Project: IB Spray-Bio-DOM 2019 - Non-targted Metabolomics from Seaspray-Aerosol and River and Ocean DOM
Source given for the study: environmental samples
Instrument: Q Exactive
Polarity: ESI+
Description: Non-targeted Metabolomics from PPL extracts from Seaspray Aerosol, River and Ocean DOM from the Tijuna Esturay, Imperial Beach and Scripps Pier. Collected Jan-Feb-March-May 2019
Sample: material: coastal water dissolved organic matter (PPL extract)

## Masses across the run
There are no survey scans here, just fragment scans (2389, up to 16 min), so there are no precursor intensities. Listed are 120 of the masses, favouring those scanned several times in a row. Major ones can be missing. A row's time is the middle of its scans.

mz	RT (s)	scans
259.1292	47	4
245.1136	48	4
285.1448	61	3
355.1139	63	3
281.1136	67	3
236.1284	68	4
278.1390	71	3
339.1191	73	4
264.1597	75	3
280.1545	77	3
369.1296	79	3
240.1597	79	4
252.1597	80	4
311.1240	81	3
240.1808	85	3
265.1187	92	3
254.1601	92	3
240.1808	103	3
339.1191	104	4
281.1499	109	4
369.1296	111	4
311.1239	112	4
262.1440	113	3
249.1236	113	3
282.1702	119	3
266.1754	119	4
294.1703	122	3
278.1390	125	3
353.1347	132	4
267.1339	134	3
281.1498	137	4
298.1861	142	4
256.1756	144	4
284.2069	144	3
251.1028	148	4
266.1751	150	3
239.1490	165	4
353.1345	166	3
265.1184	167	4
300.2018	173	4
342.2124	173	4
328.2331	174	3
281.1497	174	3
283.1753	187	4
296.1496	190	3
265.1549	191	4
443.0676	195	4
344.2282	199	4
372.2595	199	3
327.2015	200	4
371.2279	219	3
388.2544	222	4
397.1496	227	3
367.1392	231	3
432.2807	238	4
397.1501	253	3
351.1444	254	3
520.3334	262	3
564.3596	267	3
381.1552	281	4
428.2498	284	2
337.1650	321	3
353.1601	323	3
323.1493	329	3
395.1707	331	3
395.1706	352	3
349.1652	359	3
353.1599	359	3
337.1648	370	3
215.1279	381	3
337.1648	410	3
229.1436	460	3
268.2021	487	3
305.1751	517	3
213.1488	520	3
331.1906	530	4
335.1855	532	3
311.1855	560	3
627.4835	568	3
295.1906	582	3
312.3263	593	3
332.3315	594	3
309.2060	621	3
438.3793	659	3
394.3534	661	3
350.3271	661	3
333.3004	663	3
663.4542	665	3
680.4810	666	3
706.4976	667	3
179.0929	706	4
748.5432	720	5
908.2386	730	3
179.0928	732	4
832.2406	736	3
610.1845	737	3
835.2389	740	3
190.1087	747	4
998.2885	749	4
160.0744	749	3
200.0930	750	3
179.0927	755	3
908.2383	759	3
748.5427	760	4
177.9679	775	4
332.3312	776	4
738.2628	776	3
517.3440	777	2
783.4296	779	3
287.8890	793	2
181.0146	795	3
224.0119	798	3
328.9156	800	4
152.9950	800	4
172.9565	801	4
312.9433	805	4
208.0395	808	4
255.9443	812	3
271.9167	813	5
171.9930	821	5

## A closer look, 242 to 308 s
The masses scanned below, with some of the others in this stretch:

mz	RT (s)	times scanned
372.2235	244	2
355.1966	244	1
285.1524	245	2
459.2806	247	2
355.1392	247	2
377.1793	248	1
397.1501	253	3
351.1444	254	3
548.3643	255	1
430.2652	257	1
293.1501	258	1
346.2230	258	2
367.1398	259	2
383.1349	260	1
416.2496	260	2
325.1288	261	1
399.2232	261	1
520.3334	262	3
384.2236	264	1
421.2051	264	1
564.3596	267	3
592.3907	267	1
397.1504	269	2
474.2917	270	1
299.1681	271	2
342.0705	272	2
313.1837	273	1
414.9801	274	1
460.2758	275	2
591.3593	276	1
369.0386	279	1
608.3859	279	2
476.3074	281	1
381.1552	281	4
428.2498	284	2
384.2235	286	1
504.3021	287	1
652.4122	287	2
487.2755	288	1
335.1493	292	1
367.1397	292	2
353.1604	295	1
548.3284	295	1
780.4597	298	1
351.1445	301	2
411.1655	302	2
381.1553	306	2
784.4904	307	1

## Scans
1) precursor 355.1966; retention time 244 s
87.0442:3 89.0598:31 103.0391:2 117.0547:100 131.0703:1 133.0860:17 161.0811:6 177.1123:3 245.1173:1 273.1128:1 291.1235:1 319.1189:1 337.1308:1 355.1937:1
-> [M+H]+ of C15H30O9; best candidate, uncertain: COC(=O)COCCOCCOCCOCCOCCOCCO. Estimated probability 0.62.
Fragment ions: 355.1937: C15H31O9+ precursor; 161.0811: C7H13O4+; 133.0860: C6H13O3+; 117.0547: C5H9O3+; 89.0598: C4H9O2+
Possible structures for C15H30O9 [M+H]+ (probability): 0.62 COC(=O)COCCOCCOCCOCCOCCOCCO; 0.38 none of these

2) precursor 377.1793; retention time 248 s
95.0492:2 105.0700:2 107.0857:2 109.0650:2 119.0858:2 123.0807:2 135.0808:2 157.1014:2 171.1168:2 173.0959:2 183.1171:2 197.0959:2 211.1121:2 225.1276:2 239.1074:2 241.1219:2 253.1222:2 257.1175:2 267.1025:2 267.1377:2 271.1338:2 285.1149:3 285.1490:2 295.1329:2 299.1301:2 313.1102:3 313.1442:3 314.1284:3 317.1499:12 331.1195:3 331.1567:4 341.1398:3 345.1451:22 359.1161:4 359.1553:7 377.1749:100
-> Appears at about the same time as scan 1, and the two masses fit one molecule, C15H30O9, as [M+H]+ there and [M+Na]+ here. Without that clue: By mass alone: 171.1168 C13H15+, 157.1014 C12H13+, 135.0808 C9H11O+, 123.0807 C8H11O+, 119.0858 C9H11+, 109.0650 C7H9O+, 107.0857 C8H11+, 105.0700 C8H9+, 95.0492 C6H7O+.

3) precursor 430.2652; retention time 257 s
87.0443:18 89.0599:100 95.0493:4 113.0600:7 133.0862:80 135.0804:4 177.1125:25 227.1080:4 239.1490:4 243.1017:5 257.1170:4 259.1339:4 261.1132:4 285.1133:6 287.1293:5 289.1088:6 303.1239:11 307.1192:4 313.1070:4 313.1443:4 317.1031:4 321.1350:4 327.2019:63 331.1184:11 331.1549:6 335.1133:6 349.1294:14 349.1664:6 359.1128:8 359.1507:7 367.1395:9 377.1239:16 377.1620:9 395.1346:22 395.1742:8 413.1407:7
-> Tentative composition C18H40NO10+. Estimated probability 0.57.
Fragment ions: 327.2019: C14H31O8+; 177.1125: C8H17O4+; 133.0862: C6H13O3+; 113.0600: C6H9O2+; 95.0493: C6H7O+; 89.0599: C4H9O2+; 87.0443: C4H7O2+

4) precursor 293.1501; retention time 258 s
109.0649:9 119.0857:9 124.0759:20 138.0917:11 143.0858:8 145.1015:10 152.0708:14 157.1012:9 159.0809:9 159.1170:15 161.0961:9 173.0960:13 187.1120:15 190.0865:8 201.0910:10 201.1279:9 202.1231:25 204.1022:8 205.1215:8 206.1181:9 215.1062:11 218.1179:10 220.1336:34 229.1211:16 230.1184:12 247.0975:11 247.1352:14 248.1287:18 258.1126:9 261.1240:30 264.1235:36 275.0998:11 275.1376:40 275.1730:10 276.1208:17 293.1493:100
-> Likely formula C15H20N2O4 ([M+H]+, ion C15H21N2O4+). Estimated probability 0.87.
Fragment ions: 293.1493: C15H21N2O4+ precursor; 264.1235: C14H18NO4+; 261.1240: C14H17N2O3+; 258.1126: C15H16NO3+; 248.1287: C14H18NO3+; 247.0975: C14H15O4+; 230.1184: C14H16NO2+; 220.1336: C13H18NO2+; 218.1179: C13H16NO2+; 215.1062: C14H15O2+; 206.1181: C12H16NO2+; 204.1022: C12H14NO2+; 202.1231: C13H16NO+; 201.1279: C14H17O+; 201.0910: C13H13O2+; 190.0865: C11H12NO2+; 187.1120: C13H15O+; 173.0960: C12H13O+; 161.0961: C11H13O+; 159.1170: C12H15+; 159.0809: C11H11O+; 157.1012: C12H13+; 152.0708: C8H10NO2+; 145.1015: C11H13+; 143.0858: C11H11+; 138.0917: C8H12NO+; 124.0759: C7H10NO+; 119.0857: C9H11+; 109.0649: C7H9O+

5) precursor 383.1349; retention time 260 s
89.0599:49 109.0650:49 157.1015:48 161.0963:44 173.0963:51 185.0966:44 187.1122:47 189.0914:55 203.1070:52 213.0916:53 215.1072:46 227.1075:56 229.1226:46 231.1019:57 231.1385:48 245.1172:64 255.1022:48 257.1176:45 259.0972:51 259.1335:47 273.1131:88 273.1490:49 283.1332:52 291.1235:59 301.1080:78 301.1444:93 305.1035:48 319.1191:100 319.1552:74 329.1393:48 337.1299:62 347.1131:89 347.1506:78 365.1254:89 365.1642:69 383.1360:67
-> Likely formula C18H22O9 ([M+H]+, ion C18H23O9+). Estimated probability 0.93.
Fragment ions: 383.1360: C18H23O9+ precursor; 347.1131: C18H19O7+; 301.1080: C17H17O5+; 291.1235: C16H19O5+; 273.1131: C16H17O4+; 259.1335: C16H19O3+; 259.0972: C15H15O4+; 257.1176: C16H17O3+; 255.1022: C16H15O3+; 245.1172: C15H17O3+; 231.1385: C15H19O2+; 231.1019: C14H15O3+; 229.1226: C15H17O2+; 227.1075: C15H15O2+; 215.1072: C14H15O2+; 213.0916: C14H13O2+; 203.1070: C13H15O2+; 189.0914: C12H13O2+; 187.1122: C13H15O+; 185.0966: C13H13O+; 173.0963: C12H13O+; 161.0963: C11H13O+; 157.1015: C12H13+; 109.0650: C7H9O+; 89.0599: C4H9O2+

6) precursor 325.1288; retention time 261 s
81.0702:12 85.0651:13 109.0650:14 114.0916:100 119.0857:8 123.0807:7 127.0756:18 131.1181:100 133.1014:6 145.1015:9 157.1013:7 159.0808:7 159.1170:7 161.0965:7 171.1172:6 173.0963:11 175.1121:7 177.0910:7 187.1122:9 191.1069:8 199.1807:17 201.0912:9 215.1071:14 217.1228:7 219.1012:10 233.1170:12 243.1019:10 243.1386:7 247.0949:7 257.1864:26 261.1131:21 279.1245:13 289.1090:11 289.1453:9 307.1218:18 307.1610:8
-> Likely formula C16H20O7 ([M+H]+, ion C16H21O7+).

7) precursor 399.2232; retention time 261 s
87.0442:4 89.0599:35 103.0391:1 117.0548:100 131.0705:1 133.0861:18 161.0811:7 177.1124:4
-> [M+H]+ of C17H34O10; best candidate, uncertain: COC(=O)COCCOCCOCCOCCOCCOCCOCCO. Estimated probability 0.60.
Fragment ions: 161.0811: C7H13O4+; 133.0861: C6H13O3+; 117.0548: C5H9O3+; 89.0599: C4H9O2+
Possible structures for C17H34O10 [M+H]+ (probability): 0.60 COC(=O)COCCOCCOCCOCCOCCOCCOCCO; 0.05 O=C(O)CCOCCOCCOCCOCCOCCOCCOCCO; 0.35 none of these

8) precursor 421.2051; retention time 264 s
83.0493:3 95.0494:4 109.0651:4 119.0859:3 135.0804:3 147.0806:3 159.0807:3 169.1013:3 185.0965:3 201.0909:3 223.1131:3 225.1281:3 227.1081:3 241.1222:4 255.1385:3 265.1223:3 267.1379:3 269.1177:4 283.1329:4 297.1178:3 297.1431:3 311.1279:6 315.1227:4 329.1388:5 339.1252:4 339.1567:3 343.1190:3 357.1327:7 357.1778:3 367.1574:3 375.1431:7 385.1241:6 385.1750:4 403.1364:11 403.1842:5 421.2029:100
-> Comes out with scan 7, and together they fit one molecule, C17H34O10, as [M+H]+ there and [M+Na]+ here. The ion is then C17H34NaO10+.

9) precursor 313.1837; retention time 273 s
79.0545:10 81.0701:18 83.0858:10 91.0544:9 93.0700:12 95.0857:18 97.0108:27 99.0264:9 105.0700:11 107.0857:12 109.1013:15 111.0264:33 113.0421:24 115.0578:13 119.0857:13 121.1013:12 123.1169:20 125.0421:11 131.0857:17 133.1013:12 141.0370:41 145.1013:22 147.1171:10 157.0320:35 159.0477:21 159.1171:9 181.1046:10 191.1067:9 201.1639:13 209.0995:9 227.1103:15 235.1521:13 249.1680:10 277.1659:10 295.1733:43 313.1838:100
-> Tentative composition C17H29O3S+. Estimated probability 0.85.
Fragment ions: 313.1838: C17H29O3S+ precursor; 295.1733: C17H27O2S+; 249.1680: C16H25S+; 235.1521: C15H23S+; 227.1103: C12H19O2S+; 209.0995: C12H17OS+; 201.1639: C15H21+; 191.1067: C12H15O2+; 181.1046: C11H17S+; 159.1171: C12H15+; 159.0477: C7H11O2S+; 157.0320: C7H9O2S+; 147.1171: C11H15+; 145.1013: C11H13+; 141.0370: C7H9OS+; 133.1013: C10H13+; 131.0857: C10H11+; 125.0421: C7H9S+; 123.1169: C9H15+; 121.1013: C9H13+; 119.0857: C9H11+; 115.0578: C6H11S+; 113.0421: C6H9S+; 111.0264: C6H7S+; 109.1013: C8H13+; 107.0857: C8H11+; 105.0700: C8H9+; 99.0264: C5H7S+; 97.0108: C5H5S+; 95.0857: C7H11+; 93.0700: C7H9+; 91.0544: C7H7+; 83.0858: C6H11+; 81.0701: C6H9+; 79.0545: C6H7+

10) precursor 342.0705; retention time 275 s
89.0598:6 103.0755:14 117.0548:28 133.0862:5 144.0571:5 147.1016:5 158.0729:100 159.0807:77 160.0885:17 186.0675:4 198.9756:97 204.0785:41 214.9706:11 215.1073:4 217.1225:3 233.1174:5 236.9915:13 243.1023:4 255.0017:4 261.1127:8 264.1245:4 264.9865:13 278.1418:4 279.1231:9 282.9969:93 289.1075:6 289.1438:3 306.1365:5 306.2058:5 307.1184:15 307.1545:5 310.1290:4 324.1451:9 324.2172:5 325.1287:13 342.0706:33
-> Tentative composition C15H21BrNO3+. Estimated probability 0.65.
Fragment ions: 342.0706: C15H21BrNO3+ precursor; 282.9969: C12H12BrO3+; 264.9865: C12H10BrO2+; 236.9915: C11H10BrO+; 233.1174: C14H17O3+; 215.1073: C14H15O2+; 214.9706: C8H8BrO2+; 204.0785: C12H12O3+•; 198.9756: C8H8BrO+; 160.0885: C11H12O+•; 159.0807: C11H11O+; 158.0729: C11H10O+•; 147.1016: C7H15O3+; 117.0548: C5H9O3+; 103.0755: C5H11O2+

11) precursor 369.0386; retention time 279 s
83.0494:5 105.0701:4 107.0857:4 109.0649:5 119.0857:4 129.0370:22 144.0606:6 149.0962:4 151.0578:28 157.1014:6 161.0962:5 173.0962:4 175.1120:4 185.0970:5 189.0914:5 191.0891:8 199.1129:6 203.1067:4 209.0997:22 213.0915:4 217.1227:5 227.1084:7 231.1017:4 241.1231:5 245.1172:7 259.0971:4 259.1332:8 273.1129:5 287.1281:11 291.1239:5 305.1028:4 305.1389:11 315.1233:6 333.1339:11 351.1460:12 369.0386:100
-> Formula candidates: C16H18O4PS2+, score 0.10. By mass alone: 157.1014 C12H13+, 149.0962 C10H13O+, 119.0857 C9H11+, 109.0649 C7H9O+, 107.0857 C8H11+, 105.0701 C8H9+, 83.0494 C5H7O+.

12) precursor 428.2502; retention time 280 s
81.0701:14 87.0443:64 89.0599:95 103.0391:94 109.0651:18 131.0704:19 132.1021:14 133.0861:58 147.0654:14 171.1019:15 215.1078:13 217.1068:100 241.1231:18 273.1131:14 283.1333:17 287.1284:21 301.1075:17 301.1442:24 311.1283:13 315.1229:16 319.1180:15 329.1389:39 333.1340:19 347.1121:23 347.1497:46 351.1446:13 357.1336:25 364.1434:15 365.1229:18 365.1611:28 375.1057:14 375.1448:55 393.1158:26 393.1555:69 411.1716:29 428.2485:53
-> Likely formula C18H34O10 ([M+NH4]+, ion C18H38NO10+). A better scan would help confirm this. Estimated probability 0.83.
Fragment ions: 428.2485: C18H38NO10+ precursor; 217.1068: C10H17O5+; 215.1078: C14H15O2+; 171.1019: C9H15O3+; 147.0654: C6H11O4+; 133.0861: C6H13O3+; 131.0704: C6H11O3+; 109.0651: C7H9O+; 103.0391: C4H7O3+; 89.0599: C4H9O2+; 87.0443: C4H7O2+; 81.0701: C6H9+
Possible structures for C18H34O10 [M+NH4]+ (probability): 0.15 O=C1COCCOCCOCCOCCOCCOCCOCCOCCO1 (in silico); 0.85 none of these

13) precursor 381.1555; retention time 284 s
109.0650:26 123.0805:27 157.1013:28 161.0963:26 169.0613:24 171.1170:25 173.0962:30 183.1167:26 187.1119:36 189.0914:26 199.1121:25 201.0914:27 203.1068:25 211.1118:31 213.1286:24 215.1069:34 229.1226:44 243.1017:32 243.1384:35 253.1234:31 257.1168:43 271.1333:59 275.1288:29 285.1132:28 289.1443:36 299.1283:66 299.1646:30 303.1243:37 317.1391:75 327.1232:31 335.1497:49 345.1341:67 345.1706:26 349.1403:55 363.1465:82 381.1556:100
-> Likely formula C19H24O8 ([M+H]+, ion C19H25O8+). Estimated probability 0.95.
Fragment ions: 381.1556: C19H25O8+ precursor; 345.1341: C19H21O6+; 335.1497: C18H23O6+; 327.1232: C19H19O5+; 317.1391: C18H21O5+; 299.1283: C18H19O4+; 289.1443: C17H21O4+; 285.1132: C17H17O4+; 275.1288: C16H19O4+; 271.1333: C17H19O3+; 257.1168: C16H17O3+; 253.1234: C17H17O2+; 243.1384: C16H19O2+; 243.1017: C15H15O3+; 229.1226: C15H17O2+; 215.1069: C14H15O2+; 211.1118: C15H15O+; 203.1068: C13H15O2+; 201.0914: C13H13O2+; 199.1121: C14H15O+; 189.0914: C12H13O2+; 187.1119: C13H15O+; 183.1167: C14H15+; 173.0962: C12H13O+; 171.1170: C13H15+; 161.0963: C11H13O+; 157.1013: C12H13+; 123.0805: C8H11O+; 109.0650: C7H9O+

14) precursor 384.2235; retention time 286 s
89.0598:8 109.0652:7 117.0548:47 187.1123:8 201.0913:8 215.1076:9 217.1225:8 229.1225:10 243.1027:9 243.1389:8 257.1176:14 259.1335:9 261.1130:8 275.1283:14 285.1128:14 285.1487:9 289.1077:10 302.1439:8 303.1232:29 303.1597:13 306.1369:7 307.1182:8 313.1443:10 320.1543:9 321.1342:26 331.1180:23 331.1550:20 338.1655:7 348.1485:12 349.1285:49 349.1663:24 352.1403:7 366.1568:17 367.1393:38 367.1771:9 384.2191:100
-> By mass alone: 117.0548 C5H9O3+, 109.0652 C7H9O+, 89.0598 C4H9O2+. Possible markers: 89.0598 (polyethylene glycol unit).

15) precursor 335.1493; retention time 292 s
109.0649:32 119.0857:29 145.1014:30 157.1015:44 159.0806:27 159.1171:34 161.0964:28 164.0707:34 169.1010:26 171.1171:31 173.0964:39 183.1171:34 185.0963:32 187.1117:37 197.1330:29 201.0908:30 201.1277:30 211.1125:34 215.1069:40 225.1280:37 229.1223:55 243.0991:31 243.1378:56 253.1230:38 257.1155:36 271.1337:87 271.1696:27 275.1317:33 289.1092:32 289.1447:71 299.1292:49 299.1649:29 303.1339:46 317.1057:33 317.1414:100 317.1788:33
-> Precursor loses 2 H2O to 299.1292, CH2O2 to 289.1447, CH2O2 + H2O to 271.1337, C6H10O5 to 173.0964. By mass alone: 171.1171 C13H15+, 169.1010 C13H13+, 159.1171 C12H15+, 157.1015 C12H13+, 145.1014 C11H13+, 119.0857 C9H11+, 109.0649 C7H9O+.

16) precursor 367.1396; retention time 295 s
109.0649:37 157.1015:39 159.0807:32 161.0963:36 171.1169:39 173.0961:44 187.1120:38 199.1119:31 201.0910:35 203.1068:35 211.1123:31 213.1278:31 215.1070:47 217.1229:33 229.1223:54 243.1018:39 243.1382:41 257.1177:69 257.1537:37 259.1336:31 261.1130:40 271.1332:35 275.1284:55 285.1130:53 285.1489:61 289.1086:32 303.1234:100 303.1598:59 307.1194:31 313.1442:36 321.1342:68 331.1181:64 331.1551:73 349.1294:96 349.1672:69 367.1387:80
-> Likely formula C18H22O8 ([M+H]+, ion C18H23O8+). Estimated probability 0.89.
Fragment ions: 367.1387: C18H23O8+ precursor; 349.1294: C18H21O7+; 331.1181: C18H19O6+; 321.1342: C17H21O6+; 303.1234: C17H19O5+; 285.1130: C17H17O4+; 275.1284: C16H19O4+; 271.1332: C17H19O3+; 261.1130: C15H17O4+; 259.1336: C16H19O3+; 257.1177: C16H17O3+; 243.1382: C16H19O2+; 243.1018: C15H15O3+; 229.1223: C15H17O2+; 217.1229: C14H17O2+; 215.1070: C14H15O2+; 213.1278: C15H17O+; 211.1123: C15H15O+; 203.1068: C13H15O2+; 201.0910: C13H13O2+; 199.1119: C14H15O+; 187.1120: C13H15O+; 173.0961: C12H13O+; 171.1169: C13H15+; 161.0963: C11H13O+; 159.0807: C11H11O+; 157.1015: C12H13+; 109.0649: C7H9O+

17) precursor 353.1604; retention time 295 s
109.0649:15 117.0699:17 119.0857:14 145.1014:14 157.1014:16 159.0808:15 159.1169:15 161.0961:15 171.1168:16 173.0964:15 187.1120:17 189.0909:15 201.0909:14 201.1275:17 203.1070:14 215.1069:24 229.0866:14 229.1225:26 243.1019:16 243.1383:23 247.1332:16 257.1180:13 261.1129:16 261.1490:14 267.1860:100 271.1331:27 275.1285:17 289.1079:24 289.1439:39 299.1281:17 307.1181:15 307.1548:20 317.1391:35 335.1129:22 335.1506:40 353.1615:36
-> Likely formula C18H24O7 ([M+H]+, ion C18H25O7+). Estimated probability 0.94.
Fragment ions: 353.1615: C18H25O7+ precursor; 317.1391: C18H21O5+; 307.1548: C17H23O5+; 307.1181: C16H19O6+; 299.1281: C18H19O4+; 289.1439: C17H21O4+; 289.1079: C16H17O5+; 275.1285: C16H19O4+; 271.1331: C17H19O3+; 261.1490: C16H21O3+; 261.1129: C15H17O4+; 257.1180: C16H17O3+; 247.1332: C15H19O3+; 243.1383: C16H19O2+; 243.1019: C15H15O3+; 229.1225: C15H17O2+; 215.1069: C14H15O2+; 203.1070: C13H15O2+; 201.1275: C14H17O+; 201.0909: C13H13O2+; 189.0909: C12H13O2+; 187.1120: C13H15O+; 173.0964: C12H13O+; 171.1168: C13H15+; 161.0961: C11H13O+; 159.1169: C12H15+; 159.0808: C11H11O+; 157.1014: C12H13+; 145.1014: C11H13+; 119.0857: C9H11+; 117.0699: C9H9+; 109.0649: C7H9O+

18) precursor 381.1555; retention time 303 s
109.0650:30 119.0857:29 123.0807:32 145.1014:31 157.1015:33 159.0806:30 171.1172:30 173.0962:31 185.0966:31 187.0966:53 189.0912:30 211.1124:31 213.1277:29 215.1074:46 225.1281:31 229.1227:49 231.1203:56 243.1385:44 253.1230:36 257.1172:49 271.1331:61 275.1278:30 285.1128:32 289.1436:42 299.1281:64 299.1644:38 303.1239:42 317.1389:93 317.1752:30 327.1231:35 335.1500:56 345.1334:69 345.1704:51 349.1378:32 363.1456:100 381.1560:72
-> Likely formula C19H24O8 ([M+H]+, ion C19H25O8+). Estimated probability 0.95.
Fragment ions: 381.1560: C19H25O8+ precursor; 345.1334: C19H21O6+; 335.1500: C18H23O6+; 327.1231: C19H19O5+; 317.1389: C18H21O5+; 303.1239: C17H19O5+; 299.1281: C18H19O4+; 289.1436: C17H21O4+; 285.1128: C17H17O4+; 275.1278: C16H19O4+; 271.1331: C17H19O3+; 257.1172: C16H17O3+; 253.1230: C17H17O2+; 243.1385: C16H19O2+; 229.1227: C15H17O2+; 225.1281: C16H17O+; 215.1074: C14H15O2+; 213.1277: C15H17O+; 211.1124: C15H15O+; 189.0912: C12H13O2+; 187.0966: C9H15O4+; 185.0966: C13H13O+; 173.0962: C12H13O+; 171.1172: C13H15+; 159.0806: C11H11O+; 157.1015: C12H13+; 145.1014: C11H13+; 123.0807: C8H11O+; 119.0857: C9H11+; 109.0650: C7H9O+

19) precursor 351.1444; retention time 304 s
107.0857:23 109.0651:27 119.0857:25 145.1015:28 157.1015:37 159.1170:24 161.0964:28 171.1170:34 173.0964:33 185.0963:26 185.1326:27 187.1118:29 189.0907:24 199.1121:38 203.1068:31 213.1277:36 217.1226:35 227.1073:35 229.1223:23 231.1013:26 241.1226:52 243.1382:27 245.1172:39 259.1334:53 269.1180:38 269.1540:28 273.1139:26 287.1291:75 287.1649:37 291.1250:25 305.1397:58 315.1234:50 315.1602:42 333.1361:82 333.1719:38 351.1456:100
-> Likely formula C18H22O7 ([M+H]+, ion C18H23O7+). Estimated probability 0.89.
Fragment ions: 351.1456: C18H23O7+ precursor; 315.1234: C18H19O5+; 269.1180: C17H17O3+; 259.1334: C16H19O3+; 245.1172: C15H17O3+; 243.1382: C16H19O2+; 241.1226: C16H17O2+; 231.1013: C14H15O3+; 229.1223: C15H17O2+; 227.1073: C15H15O2+; 217.1226: C14H17O2+; 213.1277: C15H17O+; 203.1068: C13H15O2+; 199.1121: C14H15O+; 189.0907: C12H13O2+; 187.1118: C13H15O+; 185.1326: C14H17+; 185.0963: C13H13O+; 173.0964: C12H13O+; 171.1170: C13H15+; 161.0964: C11H13O+; 159.1170: C12H15+; 157.1015: C12H13+; 145.1015: C11H13+; 119.0857: C9H11+; 109.0651: C7H9O+; 107.0857: C8H11+

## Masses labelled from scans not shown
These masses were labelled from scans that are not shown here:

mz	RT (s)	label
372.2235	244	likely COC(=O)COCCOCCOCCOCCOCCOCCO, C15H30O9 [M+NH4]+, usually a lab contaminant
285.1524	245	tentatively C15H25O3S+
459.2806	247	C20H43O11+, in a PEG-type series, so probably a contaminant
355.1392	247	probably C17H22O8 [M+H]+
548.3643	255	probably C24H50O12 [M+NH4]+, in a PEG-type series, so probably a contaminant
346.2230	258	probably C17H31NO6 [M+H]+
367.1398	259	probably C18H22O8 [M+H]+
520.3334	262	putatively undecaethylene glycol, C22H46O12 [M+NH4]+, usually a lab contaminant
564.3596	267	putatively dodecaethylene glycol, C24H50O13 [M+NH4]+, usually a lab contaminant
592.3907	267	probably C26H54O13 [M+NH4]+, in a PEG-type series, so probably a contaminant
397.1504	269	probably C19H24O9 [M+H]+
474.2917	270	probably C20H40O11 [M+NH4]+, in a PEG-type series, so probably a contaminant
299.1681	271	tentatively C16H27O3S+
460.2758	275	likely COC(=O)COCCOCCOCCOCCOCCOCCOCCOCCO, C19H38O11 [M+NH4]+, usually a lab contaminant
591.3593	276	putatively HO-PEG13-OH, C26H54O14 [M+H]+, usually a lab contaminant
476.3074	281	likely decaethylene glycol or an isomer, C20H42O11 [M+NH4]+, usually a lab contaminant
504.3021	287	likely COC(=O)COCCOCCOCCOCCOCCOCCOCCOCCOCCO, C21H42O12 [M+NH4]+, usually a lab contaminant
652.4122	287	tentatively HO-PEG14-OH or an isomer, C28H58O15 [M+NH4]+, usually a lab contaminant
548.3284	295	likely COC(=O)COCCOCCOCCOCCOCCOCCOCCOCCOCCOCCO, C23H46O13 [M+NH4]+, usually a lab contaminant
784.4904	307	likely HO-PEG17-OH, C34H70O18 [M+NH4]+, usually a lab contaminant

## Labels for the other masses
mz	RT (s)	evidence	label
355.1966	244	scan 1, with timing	probably [M+H]+ of the molecule that gives 372.2235 (likely COC(=O)COCCOCCOCCOCCOCCOCCO), usually a lab contaminant
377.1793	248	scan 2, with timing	probably [M+Na]+ of the molecule that gives 372.2235 (likely COC(=O)COCCOCCOCCOCCOCCOCCO), usually a lab contaminant
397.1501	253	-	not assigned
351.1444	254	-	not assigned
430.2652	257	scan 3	tentatively C18H40NO10+, in a PEG-type series, so probably a contaminant
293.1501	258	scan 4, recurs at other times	probably C15H20N2O4 [M+H]+ (perhaps background, or a peak's tail)
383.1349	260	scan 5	probably C18H22O9 [M+H]+
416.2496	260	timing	probably [M+NH4]+ of the molecule that gives 399.2232 (tentatively COC(=O)COCCOCCOCCOCCOCCOCCOCCO), usually a lab contaminant
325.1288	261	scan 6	probably C16H20O7 [M+H]+
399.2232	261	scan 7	tentatively COC(=O)COCCOCCOCCOCCOCCOCCOCCO, C17H34O10 [M+H]+, usually a lab contaminant
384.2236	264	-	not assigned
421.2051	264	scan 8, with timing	probably [M+Na]+ of the molecule that gives 399.2232 (tentatively COC(=O)COCCOCCOCCOCCOCCOCCOCCO), usually a lab contaminant
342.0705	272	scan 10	tentatively C15H21BrNO3+
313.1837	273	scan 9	tentatively C17H29O3S+
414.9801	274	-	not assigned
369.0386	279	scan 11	not assigned
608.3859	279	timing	probably [M+NH4]+ of the molecule that gives 591.3593 (putatively HO-PEG13-OH), usually a lab contaminant
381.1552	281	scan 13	probably C19H24O8 [M+H]+
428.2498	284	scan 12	probably C18H34O10 [M+NH4]+
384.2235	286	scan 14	not assigned
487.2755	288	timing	probably [M+H]+ of the molecule that gives 504.3021 (likely COC(=O)COCCOCCOCCOCCOCCOCCOCCOCCOCCO), usually a lab contaminant
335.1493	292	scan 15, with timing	probably [M+H-H2O]+ of the molecule that gives 353.1604 (C18H24O7)
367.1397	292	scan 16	probably C18H22O8 [M+H]+
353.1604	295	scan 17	probably C18H24O7 [M+H]+
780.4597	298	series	likely a PEG-type polymer or detergent, in a series 44.026 Da apart in neutral mass
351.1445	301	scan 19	probably C18H22O7 [M+H]+
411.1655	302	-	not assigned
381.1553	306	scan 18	probably C19H24O8 [M+H]+

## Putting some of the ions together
- At 244 s, 3 masses probably come from one molecule, likely COC(=O)COCCOCCOCCOCCOCCOCCO (C15H30O9), usually a lab contaminant: 372.2235 [M+NH4]+, 355.1966 [M+H]+ and 377.1793 [M+Na]+.
- At 261 s, 3 masses probably come from one molecule, tentatively COC(=O)COCCOCCOCCOCCOCCOCCOCCO (C17H34O10), usually a lab contaminant: 399.2232 [M+H]+, 421.2051 [M+Na]+ and 416.2496 [M+NH4]+.
- At 276 s, 2 masses probably come from one molecule, putatively HO-PEG13-OH (C26H54O14), usually a lab contaminant: 591.3593 [M+H]+ and 608.3859 [M+NH4]+.
- At 287 s, 2 masses probably come from one molecule, likely COC(=O)COCCOCCOCCOCCOCCOCCOCCOCCOCCO (C21H42O12), usually a lab contaminant: 504.3021 [M+NH4]+ and 487.2755 [M+H]+.
- At 295 s, 2 masses probably come from one molecule, C18H24O7: 353.1604 [M+H]+ and 335.1493 [M+H-H2O]+.